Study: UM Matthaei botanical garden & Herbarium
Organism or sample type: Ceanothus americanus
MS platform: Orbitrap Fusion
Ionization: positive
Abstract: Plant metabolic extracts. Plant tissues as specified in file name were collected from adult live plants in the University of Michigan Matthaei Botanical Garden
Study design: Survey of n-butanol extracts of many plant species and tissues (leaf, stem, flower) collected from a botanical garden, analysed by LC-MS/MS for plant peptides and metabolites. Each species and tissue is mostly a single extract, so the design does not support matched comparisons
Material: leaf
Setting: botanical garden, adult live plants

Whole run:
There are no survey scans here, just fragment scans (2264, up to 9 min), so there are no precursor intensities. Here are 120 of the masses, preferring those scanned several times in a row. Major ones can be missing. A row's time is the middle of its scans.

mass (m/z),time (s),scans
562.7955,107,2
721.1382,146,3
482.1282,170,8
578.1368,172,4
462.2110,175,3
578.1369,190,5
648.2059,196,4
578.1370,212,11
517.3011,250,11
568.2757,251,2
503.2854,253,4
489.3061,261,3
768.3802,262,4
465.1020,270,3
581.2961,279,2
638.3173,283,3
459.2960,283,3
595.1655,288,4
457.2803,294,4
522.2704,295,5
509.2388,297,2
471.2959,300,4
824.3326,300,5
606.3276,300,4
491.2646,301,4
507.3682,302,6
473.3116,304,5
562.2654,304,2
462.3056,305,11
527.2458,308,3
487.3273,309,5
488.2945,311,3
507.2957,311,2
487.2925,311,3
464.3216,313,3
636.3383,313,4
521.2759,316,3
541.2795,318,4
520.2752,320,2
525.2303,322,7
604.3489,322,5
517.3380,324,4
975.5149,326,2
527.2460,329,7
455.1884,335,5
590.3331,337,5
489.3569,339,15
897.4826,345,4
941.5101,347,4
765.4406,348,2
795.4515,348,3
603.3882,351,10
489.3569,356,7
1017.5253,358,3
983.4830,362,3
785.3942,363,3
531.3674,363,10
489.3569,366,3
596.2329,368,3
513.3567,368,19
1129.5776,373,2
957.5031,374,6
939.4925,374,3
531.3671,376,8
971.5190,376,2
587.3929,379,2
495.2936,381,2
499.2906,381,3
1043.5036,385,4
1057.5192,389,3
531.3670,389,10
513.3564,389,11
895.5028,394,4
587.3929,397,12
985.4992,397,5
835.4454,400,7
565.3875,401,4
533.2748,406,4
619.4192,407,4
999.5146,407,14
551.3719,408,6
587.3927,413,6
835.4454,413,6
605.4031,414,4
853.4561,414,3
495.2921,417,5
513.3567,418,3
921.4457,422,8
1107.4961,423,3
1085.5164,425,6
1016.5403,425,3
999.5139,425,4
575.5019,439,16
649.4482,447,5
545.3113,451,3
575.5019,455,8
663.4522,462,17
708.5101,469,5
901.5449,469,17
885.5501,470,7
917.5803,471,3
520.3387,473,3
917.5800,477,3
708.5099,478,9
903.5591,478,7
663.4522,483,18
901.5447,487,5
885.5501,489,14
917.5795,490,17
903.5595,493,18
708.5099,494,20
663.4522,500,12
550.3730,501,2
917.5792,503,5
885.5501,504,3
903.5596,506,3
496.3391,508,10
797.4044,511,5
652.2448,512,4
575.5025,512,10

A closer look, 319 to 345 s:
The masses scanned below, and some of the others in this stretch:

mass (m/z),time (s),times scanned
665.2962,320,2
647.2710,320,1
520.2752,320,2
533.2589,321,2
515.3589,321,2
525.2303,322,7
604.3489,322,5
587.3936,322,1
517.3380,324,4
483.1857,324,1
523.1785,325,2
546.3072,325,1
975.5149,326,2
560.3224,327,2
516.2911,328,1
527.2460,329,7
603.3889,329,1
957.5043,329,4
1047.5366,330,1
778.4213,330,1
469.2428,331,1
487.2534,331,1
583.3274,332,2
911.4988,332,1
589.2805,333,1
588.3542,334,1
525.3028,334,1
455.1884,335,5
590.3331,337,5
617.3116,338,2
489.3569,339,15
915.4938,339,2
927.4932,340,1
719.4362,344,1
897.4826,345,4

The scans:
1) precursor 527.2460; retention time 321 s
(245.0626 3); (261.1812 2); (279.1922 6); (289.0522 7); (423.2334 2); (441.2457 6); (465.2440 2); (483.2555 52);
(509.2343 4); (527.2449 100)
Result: Likely formula C24H40O11 ([M+Na]+, ion C24H40NaO11+). Estimated probability 0.76.
Annotated peaks: 245.0626 C8H14NaO7+ | 279.1922 C15H28NaO3+ | 289.0522 C9H14NaO9+ | 441.2457 C21H38NaO8+ loss of C3H2O3 | 465.2440 C23H38NaO8+ loss of CH2O3 | 483.2555 C23H40NaO9+ loss of CO2 | 509.2343 C24H38NaO10+ loss of H2O | 527.2449 precursor

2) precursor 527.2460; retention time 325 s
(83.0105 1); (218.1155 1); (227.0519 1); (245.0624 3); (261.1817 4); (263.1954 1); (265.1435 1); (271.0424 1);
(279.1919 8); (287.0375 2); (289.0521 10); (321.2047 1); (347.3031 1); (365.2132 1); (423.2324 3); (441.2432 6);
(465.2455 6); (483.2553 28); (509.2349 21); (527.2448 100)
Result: Likely formula C24H40O11 ([M+Na]+, ion C24H40NaO11+). Estimated probability 0.73.
Annotated peaks: 245.0624 C8H14NaO7+ | 261.1817 C15H26NaO2+ | 279.1919 C15H28NaO3+ | 287.0375 C9H12NaO9+ | 289.0521 C9H14NaO9+ | 465.2455 C23H38NaO8+ loss of CH2O3 | 483.2553 C23H40NaO9+ loss of CO2 | 509.2349 C24H38NaO10+ loss of H2O | 527.2448 precursor

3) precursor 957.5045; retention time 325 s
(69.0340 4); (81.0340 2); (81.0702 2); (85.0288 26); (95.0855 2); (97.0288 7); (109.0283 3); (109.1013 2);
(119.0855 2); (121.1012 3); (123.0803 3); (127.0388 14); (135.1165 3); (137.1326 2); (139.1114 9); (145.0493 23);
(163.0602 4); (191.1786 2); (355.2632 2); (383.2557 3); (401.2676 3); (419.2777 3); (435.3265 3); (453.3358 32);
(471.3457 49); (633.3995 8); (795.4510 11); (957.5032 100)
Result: Likely formula C48H76O19 ([M+H]+, ion C48H77O19+). Estimated probability 0.84.
Annotated peaks: 69.0340 C4H5O+ | 81.0702 C6H9+ | 85.0288 C4H5O2+ | 95.0855 C7H11+ | 97.0288 C5H5O2+ | 109.0283 C6H5O2+ | 121.1012 C9H13+ | 123.0803 C8H11O+ | 127.0388 C6H7O3+ | 135.1165 C10H15+ | 137.1326 C10H17+ | 139.1114 C9H15O+ | 145.0493 C6H9O4+ | 163.0602 C6H11O5+ | 401.2676 C25H37O4+ | 419.2777 C25H39O5+ | 435.3265 C30H43O2+ | 453.3358 C30H45O3+ | 471.3457 C30H47O4+ | 633.3995 C36H57O9+ | 795.4510 C42H67O14+ loss of C6H10O5 | 957.5032 precursor

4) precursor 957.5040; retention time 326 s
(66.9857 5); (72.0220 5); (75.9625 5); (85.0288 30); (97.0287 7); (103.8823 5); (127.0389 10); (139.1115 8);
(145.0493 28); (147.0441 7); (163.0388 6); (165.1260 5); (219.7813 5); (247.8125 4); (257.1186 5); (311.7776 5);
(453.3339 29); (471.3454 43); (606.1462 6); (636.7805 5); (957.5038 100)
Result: Best ion formula, uncertain: C48H77O19+. Estimated probability 0.81.
Annotated peaks: 85.0288 C4H5O2+ | 97.0287 C5H5O2+ | 127.0389 C6H7O3+ | 139.1115 C9H15O+ | 145.0493 C6H9O4+ | 147.0441 C9H7O2+ | 163.0388 C9H7O3+ | 257.1186 C16H17O3+ | 471.3454 C30H47O4+ | 606.1462 C24H30O18+• | 957.5038 precursor
Structure candidates for C48H76O19 [M+H]+, most likely first: CC1(C)CCC2(C(=O)OC3OC(CO)C(O)C(O)C3O)CCC3(C)C(=CCC4C5(C)CCC(OC6OC(CO)C(O)C(O)C6OC6OC(CO)C(O)C(O)C6O)C(C)(C=O)C5CCC43C)C2C1: 5% | CC1(C)CCC2(C(=O)O)CCC3(C)C(=CCC4C5(C)CCC(OC6OC(C(=O)O)C(O)C(OC7OC(CO)C(O)C(O)C7OC7OC(CO)C(O)C(O)C7O)C6O)C(C)(C)C5CCC43C)C2C1: 5% | CC1(C)CCC2(C(=O)OC3OC(COC4OC(CO)C(O)C(O)C4O)C(O)C(O)C3OC3OC(CO)C(O)C(O)C3O)CCC3(C)C(=CCC4C5(C)CCC(O)C(C)(C=O)C5CCC43C)C2C1: 4% | none of these: 86%

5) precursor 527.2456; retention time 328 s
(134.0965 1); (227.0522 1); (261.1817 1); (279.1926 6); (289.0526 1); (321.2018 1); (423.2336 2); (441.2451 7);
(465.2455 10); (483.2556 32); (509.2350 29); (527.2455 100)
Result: Likely formula C24H40O11 ([M+Na]+, ion C24H40NaO11+). Estimated probability 0.74.
Annotated peaks: 279.1926 C15H28NaO3+ | 423.2336 C21H36NaO7+ loss of C3H4O4 | 441.2451 C21H38NaO8+ loss of C3H2O3 | 465.2455 C23H38NaO8+ loss of CH2O3 | 483.2556 C23H40NaO9+ loss of CO2 | 509.2350 C24H38NaO10+ loss of H2O | 527.2455 precursor

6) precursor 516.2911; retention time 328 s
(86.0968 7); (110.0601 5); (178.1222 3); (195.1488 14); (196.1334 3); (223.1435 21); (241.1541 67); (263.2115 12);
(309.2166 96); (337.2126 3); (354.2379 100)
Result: Precursor loses C6H10O5 to 354.2379. Low-mass fragments fit 86.0968 C5H12N+. Tentative formulas, best first: C24H42N3O9+, score 0.23.

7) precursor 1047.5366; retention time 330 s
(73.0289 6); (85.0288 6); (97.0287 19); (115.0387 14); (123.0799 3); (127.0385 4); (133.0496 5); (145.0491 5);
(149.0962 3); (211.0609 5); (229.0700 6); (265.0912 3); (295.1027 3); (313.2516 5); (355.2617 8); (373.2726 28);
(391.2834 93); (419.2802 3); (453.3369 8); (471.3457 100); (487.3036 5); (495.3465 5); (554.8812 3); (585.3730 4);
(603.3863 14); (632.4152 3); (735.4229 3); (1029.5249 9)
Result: Likely formula C51H82O22 ([M+H]+, ion C51H83O22+). Estimated probability 0.84.
Annotated peaks: 73.0289 C3H5O2+ | 85.0288 C4H5O2+ | 97.0287 C5H5O2+ | 115.0387 C5H7O3+ | 127.0385 C6H7O3+ | 133.0496 C5H9O4+ | 145.0491 C6H9O4+ | 211.0609 C10H11O5+ | 229.0700 C10H13O6+ | 313.2516 C22H33O+ | 355.2617 C24H35O2+ | 373.2726 C24H37O3+ | 391.2834 C24H39O4+ | 453.3369 C30H45O3+ | 471.3457 C30H47O4+ | 487.3036 C29H43O6+ | 495.3465 C32H47O4+ | 1029.5249 C51H81O21+ loss of H2O

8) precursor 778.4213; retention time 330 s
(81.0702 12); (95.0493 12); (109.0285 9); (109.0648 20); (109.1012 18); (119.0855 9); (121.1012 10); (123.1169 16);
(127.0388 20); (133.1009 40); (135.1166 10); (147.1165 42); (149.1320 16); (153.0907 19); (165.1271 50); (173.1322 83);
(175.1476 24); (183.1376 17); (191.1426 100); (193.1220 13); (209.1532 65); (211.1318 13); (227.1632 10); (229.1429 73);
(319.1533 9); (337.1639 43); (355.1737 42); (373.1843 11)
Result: Low-mass fragments fit 173.1322 C13H17+, 149.1320 C11H17+, 147.1165 C11H15+, 135.1166 C10H15+, 133.1009 C10H13+, 123.1169 C9H15+, 121.1012 C9H13+, 119.0855 C9H11+, 109.1012 C8H13+, 109.0285 C6H5O2+, 95.0493 C6H7O+, 81.0702 C6H9+.

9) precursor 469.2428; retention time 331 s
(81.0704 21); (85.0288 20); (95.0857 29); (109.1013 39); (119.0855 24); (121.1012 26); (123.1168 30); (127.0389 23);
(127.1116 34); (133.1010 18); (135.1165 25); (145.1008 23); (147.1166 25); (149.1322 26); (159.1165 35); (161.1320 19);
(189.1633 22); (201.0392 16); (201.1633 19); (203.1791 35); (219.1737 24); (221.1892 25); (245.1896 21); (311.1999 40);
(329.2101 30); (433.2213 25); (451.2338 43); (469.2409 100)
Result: Best ion formula, uncertain: C24H37O9+. Estimated probability 0.86.
Annotated peaks: 81.0704 C6H9+ | 85.0288 C4H5O2+ | 95.0857 C7H11+ | 109.1013 C8H13+ | 119.0855 C9H11+ | 121.1012 C9H13+ | 123.1168 C9H15+ | 127.0389 C6H7O3+ | 127.1116 C8H15O+ | 133.1010 C10H13+ | 135.1165 C10H15+ | 145.1008 C11H13+ | 147.1166 C11H15+ | 149.1322 C11H17+ | 159.1165 C12H15+ | 161.1320 C12H17+ | 189.1633 C14H21+ | 201.0392 C8H9O6+ | 201.1633 C15H21+ | 203.1791 C15H23+ | 219.1737 C15H23O+ | 221.1892 C15H25O+ | 245.1896 C17H25O+ | 311.1999 C21H27O2+ | 329.2101 C21H29O3+ loss of C3H8O6 | 433.2213 C24H33O7+ loss of 2 H2O | 451.2338 C24H35O8+ loss of H2O | 469.2409 precursor

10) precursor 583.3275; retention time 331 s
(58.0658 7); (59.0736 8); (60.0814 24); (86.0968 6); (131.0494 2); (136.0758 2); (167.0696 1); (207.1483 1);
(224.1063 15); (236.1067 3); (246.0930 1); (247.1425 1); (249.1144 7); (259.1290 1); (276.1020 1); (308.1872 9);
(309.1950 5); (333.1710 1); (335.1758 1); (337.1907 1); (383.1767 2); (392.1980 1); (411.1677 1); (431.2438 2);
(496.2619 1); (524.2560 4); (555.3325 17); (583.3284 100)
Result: Precursor loses CO to 555.3325, C3H9N to 524.2560. Low-mass fragments fit 136.0758 C8H10NO+, 86.0968 C5H12N+, 60.0814 C3H10N+, 58.0658 C3H8N+. Possible markers: 86.0968 (leucine or isoleucine immonium).

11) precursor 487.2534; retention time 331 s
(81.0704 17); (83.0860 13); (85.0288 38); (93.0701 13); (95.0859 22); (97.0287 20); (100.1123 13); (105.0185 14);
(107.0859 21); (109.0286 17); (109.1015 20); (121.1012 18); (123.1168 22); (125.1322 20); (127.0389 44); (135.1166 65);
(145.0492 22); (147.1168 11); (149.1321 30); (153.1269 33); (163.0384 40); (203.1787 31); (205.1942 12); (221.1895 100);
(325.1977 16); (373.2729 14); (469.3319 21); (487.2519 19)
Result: Composition C24H39O10+; not identified further. Estimated probability 0.94.
Annotated peaks: 81.0704 C6H9+ | 83.0860 C6H11+ | 85.0288 C4H5O2+ | 93.0701 C7H9+ | 95.0859 C7H11+ | 97.0287 C5H5O2+ | 105.0185 C3H5O4+ | 107.0859 C8H11+ | 109.0286 C6H5O2+ | 109.1015 C8H13+ | 121.1012 C9H13+ | 123.1168 C9H15+ | 125.1322 C9H17+ | 127.0389 C6H7O3+ | 135.1166 C10H15+ | 145.0492 C6H9O4+ | 147.1168 C11H15+ | 149.1321 C11H17+ | 153.1269 C10H17O+ | 163.0384 C9H7O3+ | 203.1787 C15H23+ | 205.1942 C15H25+ | 221.1895 C15H25O+ | 487.2519 precursor

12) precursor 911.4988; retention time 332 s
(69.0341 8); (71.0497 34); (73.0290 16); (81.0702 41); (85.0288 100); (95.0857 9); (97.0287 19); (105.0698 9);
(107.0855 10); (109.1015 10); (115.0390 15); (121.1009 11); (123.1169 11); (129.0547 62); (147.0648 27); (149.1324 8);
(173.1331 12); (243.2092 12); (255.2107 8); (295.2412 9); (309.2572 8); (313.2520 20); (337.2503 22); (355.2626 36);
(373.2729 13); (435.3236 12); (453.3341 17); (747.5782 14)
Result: Composition C47H75O17+; not identified further. Estimated probability 0.97. Class: Prenol lipids.
Annotated peaks: 69.0341 C4H5O+ | 71.0497 C4H7O+ | 73.0290 C3H5O2+ | 81.0702 C6H9+ | 85.0288 C4H5O2+ | 95.0857 C7H11+ | 97.0287 C5H5O2+ | 105.0698 C8H9+ | 107.0855 C8H11+ | 109.1015 C8H13+ | 115.0390 C5H7O3+ | 121.1009 C9H13+ | 123.1169 C9H15+ | 129.0547 C6H9O3+ | 147.0648 C6H11O4+ | 149.1324 C11H17+ | 173.1331 C13H17+ | 255.2107 C19H27+ | 295.2412 C22H31+ | 309.2572 C23H33+ | 313.2520 C22H33O+ | 355.2626 C24H35O2+ | 373.2729 C24H37O3+

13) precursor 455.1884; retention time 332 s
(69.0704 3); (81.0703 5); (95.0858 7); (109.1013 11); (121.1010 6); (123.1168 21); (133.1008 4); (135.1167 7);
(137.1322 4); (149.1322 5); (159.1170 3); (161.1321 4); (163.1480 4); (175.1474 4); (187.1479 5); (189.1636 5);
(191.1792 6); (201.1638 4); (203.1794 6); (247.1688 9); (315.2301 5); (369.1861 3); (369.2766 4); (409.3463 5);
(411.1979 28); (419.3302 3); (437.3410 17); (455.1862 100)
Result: Precursor loses CO2 to 411.1979. Low-mass fragments fit 163.1480 C12H19+, 161.1321 C12H17+, 159.1170 C12H15+, 149.1322 C11H17+, 137.1322 C10H17+, 135.1167 C10H15+, 133.1008 C10H13+, 123.1168 C9H15+, 121.1010 C9H13+, 109.1013 C8H13+, 95.0858 C7H11+, 81.0703 C6H9+, 69.0704 C5H9+.

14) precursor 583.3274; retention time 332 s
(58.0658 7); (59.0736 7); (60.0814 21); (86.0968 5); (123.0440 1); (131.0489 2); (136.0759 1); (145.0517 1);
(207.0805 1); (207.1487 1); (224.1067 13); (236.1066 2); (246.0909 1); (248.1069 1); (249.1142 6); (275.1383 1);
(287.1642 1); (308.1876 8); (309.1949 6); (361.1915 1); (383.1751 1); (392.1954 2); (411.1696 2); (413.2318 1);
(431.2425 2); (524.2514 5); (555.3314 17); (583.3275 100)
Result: Precursor loses CO to 555.3314. Low-mass fragments fit 86.0968 C5H12N+, 60.0814 C3H10N+, 58.0658 C3H8N+. Possible markers: 86.0968 (leucine or isoleucine immonium).

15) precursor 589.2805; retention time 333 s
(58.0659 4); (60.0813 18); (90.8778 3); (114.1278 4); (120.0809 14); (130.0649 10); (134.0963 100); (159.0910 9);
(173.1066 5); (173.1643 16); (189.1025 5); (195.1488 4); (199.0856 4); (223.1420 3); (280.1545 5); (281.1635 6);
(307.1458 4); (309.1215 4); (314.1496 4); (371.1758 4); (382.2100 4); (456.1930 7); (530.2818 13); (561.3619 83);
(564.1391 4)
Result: Low-mass fragments fit 159.0910 C10H11N2+, 134.0963 C9H12N+, 130.0649 C9H8N+, 120.0809 C8H10N+, 60.0813 C3H10N+.

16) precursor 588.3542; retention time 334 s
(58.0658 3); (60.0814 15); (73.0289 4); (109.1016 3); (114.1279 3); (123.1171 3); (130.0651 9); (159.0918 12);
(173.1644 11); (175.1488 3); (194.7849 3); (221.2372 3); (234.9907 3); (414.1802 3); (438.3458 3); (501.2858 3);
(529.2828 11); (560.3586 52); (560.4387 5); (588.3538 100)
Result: Precursor loses CO to 560.3586, C3H9N to 529.2828. Low-mass fragments fit 159.0918 C10H11N2+, 130.0651 C9H8N+, 123.1171 C9H15+, 114.1279 C7H16N+, 109.1016 C8H13+, 73.0289 C3H5O2+, 60.0814 C3H10N+, 58.0658 C3H8N+. Possible markers: 159.0918 (tryptophan immonium), 130.0651 (indole methylene).

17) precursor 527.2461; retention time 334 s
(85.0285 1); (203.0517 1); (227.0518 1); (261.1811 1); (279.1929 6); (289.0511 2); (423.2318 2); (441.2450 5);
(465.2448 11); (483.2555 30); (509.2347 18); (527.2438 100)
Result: Likely formula C24H40O11 ([M+Na]+, ion C24H40NaO11+). Estimated probability 0.73.
Annotated peaks: 227.0518 C8H12NaO6+ | 279.1929 C15H28NaO3+ | 441.2450 C21H38NaO8+ loss of C3H2O3 | 465.2448 C23H38NaO8+ loss of CH2O3 | 483.2555 C23H40NaO9+ loss of CO2 | 509.2347 C24H38NaO10+ loss of H2O | 527.2438 precursor

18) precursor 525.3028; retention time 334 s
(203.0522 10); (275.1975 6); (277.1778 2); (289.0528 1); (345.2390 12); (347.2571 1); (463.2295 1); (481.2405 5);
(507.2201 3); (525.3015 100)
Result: Likely formula C26H46O9 ([M+Na]+, ion C26H46NaO9+). Estimated probability 0.97.
Annotated peaks: 203.0522 C6H12NaO6+ | 275.1975 C16H28NaO2+ | 277.1778 C15H26NaO3+ | 289.0528 C9H14NaO9+ | 345.2390 C20H34NaO3+ loss of C6H12O6 | 481.2405 C23H38NaO9+ loss of C3H8 | 525.3015 precursor

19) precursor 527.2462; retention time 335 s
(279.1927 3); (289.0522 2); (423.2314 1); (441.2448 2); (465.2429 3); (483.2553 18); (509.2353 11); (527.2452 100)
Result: Likely formula C24H40O11 ([M+Na]+, ion C24H40NaO11+). Estimated probability 0.74.
Annotated peaks: 279.1927 C15H28NaO3+ | 289.0522 C9H14NaO9+ | 441.2448 C21H38NaO8+ loss of C3H2O3 | 483.2553 C23H40NaO9+ loss of CO2 | 509.2353 C24H38NaO10+ loss of H2O | 527.2452 precursor

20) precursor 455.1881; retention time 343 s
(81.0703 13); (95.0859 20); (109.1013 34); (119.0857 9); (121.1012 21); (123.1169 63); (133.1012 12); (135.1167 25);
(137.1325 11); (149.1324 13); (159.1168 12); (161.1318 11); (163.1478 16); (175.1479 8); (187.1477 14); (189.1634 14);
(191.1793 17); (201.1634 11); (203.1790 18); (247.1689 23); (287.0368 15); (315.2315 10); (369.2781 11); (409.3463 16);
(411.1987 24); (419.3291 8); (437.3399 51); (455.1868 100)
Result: Likely formula C20H32O10 ([M+Na]+, ion C20H32NaO10+). Estimated probability 0.92.
Annotated peaks: 81.0703 C6H9+ | 95.0859 C7H11+ | 109.1013 C8H13+ | 119.0857 C9H11+ | 121.1012 C9H13+ | 123.1169 C9H15+ | 133.1012 C10H13+ | 135.1167 C10H15+ | 137.1325 C10H17+ | 149.1324 C11H17+ | 159.1168 C12H15+ | 161.1318 C12H17+ | 163.1478 C12H19+ | 175.1479 C13H19+ | 187.1477 C14H19+ | 189.1634 C14H21+ | 191.1793 C14H23+ | 201.1634 C15H21+ | 203.1790 C15H23+ | 247.1689 C16H23O2+ | 287.0368 C9H12NaO9+ loss of C11H20O | 411.1987 C19H32NaO8+ loss of CO2 | 455.1868 precursor

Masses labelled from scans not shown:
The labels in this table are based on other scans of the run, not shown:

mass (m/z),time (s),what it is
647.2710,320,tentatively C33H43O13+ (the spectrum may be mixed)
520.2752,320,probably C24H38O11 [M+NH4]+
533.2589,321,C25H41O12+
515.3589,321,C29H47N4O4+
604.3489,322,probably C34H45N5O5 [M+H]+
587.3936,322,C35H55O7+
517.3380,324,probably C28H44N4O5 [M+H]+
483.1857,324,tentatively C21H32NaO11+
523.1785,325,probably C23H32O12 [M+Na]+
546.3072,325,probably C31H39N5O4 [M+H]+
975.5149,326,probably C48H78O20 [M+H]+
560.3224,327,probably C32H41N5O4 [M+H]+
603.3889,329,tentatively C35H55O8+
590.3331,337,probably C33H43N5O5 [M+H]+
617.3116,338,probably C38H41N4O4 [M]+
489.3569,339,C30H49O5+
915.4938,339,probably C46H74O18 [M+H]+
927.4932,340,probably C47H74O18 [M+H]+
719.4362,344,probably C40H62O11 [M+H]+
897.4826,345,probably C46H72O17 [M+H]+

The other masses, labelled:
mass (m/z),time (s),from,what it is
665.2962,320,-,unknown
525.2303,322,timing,probably [M+Na]+ of the molecule that gives 520.2752 (C24H38O11)
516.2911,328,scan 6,unknown
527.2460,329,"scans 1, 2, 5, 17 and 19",probably C24H40O11 [M+Na]+
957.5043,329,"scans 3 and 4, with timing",probably [M+H-H2O]+ of the molecule that gives 975.5149 (C48H78O20)
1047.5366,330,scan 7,probably C51H82O22 [M+H]+
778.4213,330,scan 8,unknown
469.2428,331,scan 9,tentatively C24H37O9+
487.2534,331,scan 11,C24H39O10+
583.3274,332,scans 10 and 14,unknown
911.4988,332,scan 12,C47H75O17+
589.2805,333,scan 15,unknown
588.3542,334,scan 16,unknown
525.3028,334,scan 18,probably C26H46O9 [M+Na]+
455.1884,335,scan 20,probably C20H32O10 [M+Na]+

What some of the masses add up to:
- At 320 s, 2 masses probably come from one molecule, C24H38O11: 520.2752 [M+NH4]+ and 525.2303 [M+Na]+.
- At 326 s, 2 masses probably come from one molecule, C48H78O20: 975.5149 [M+H]+ and 957.5043 [M+H-H2O]+.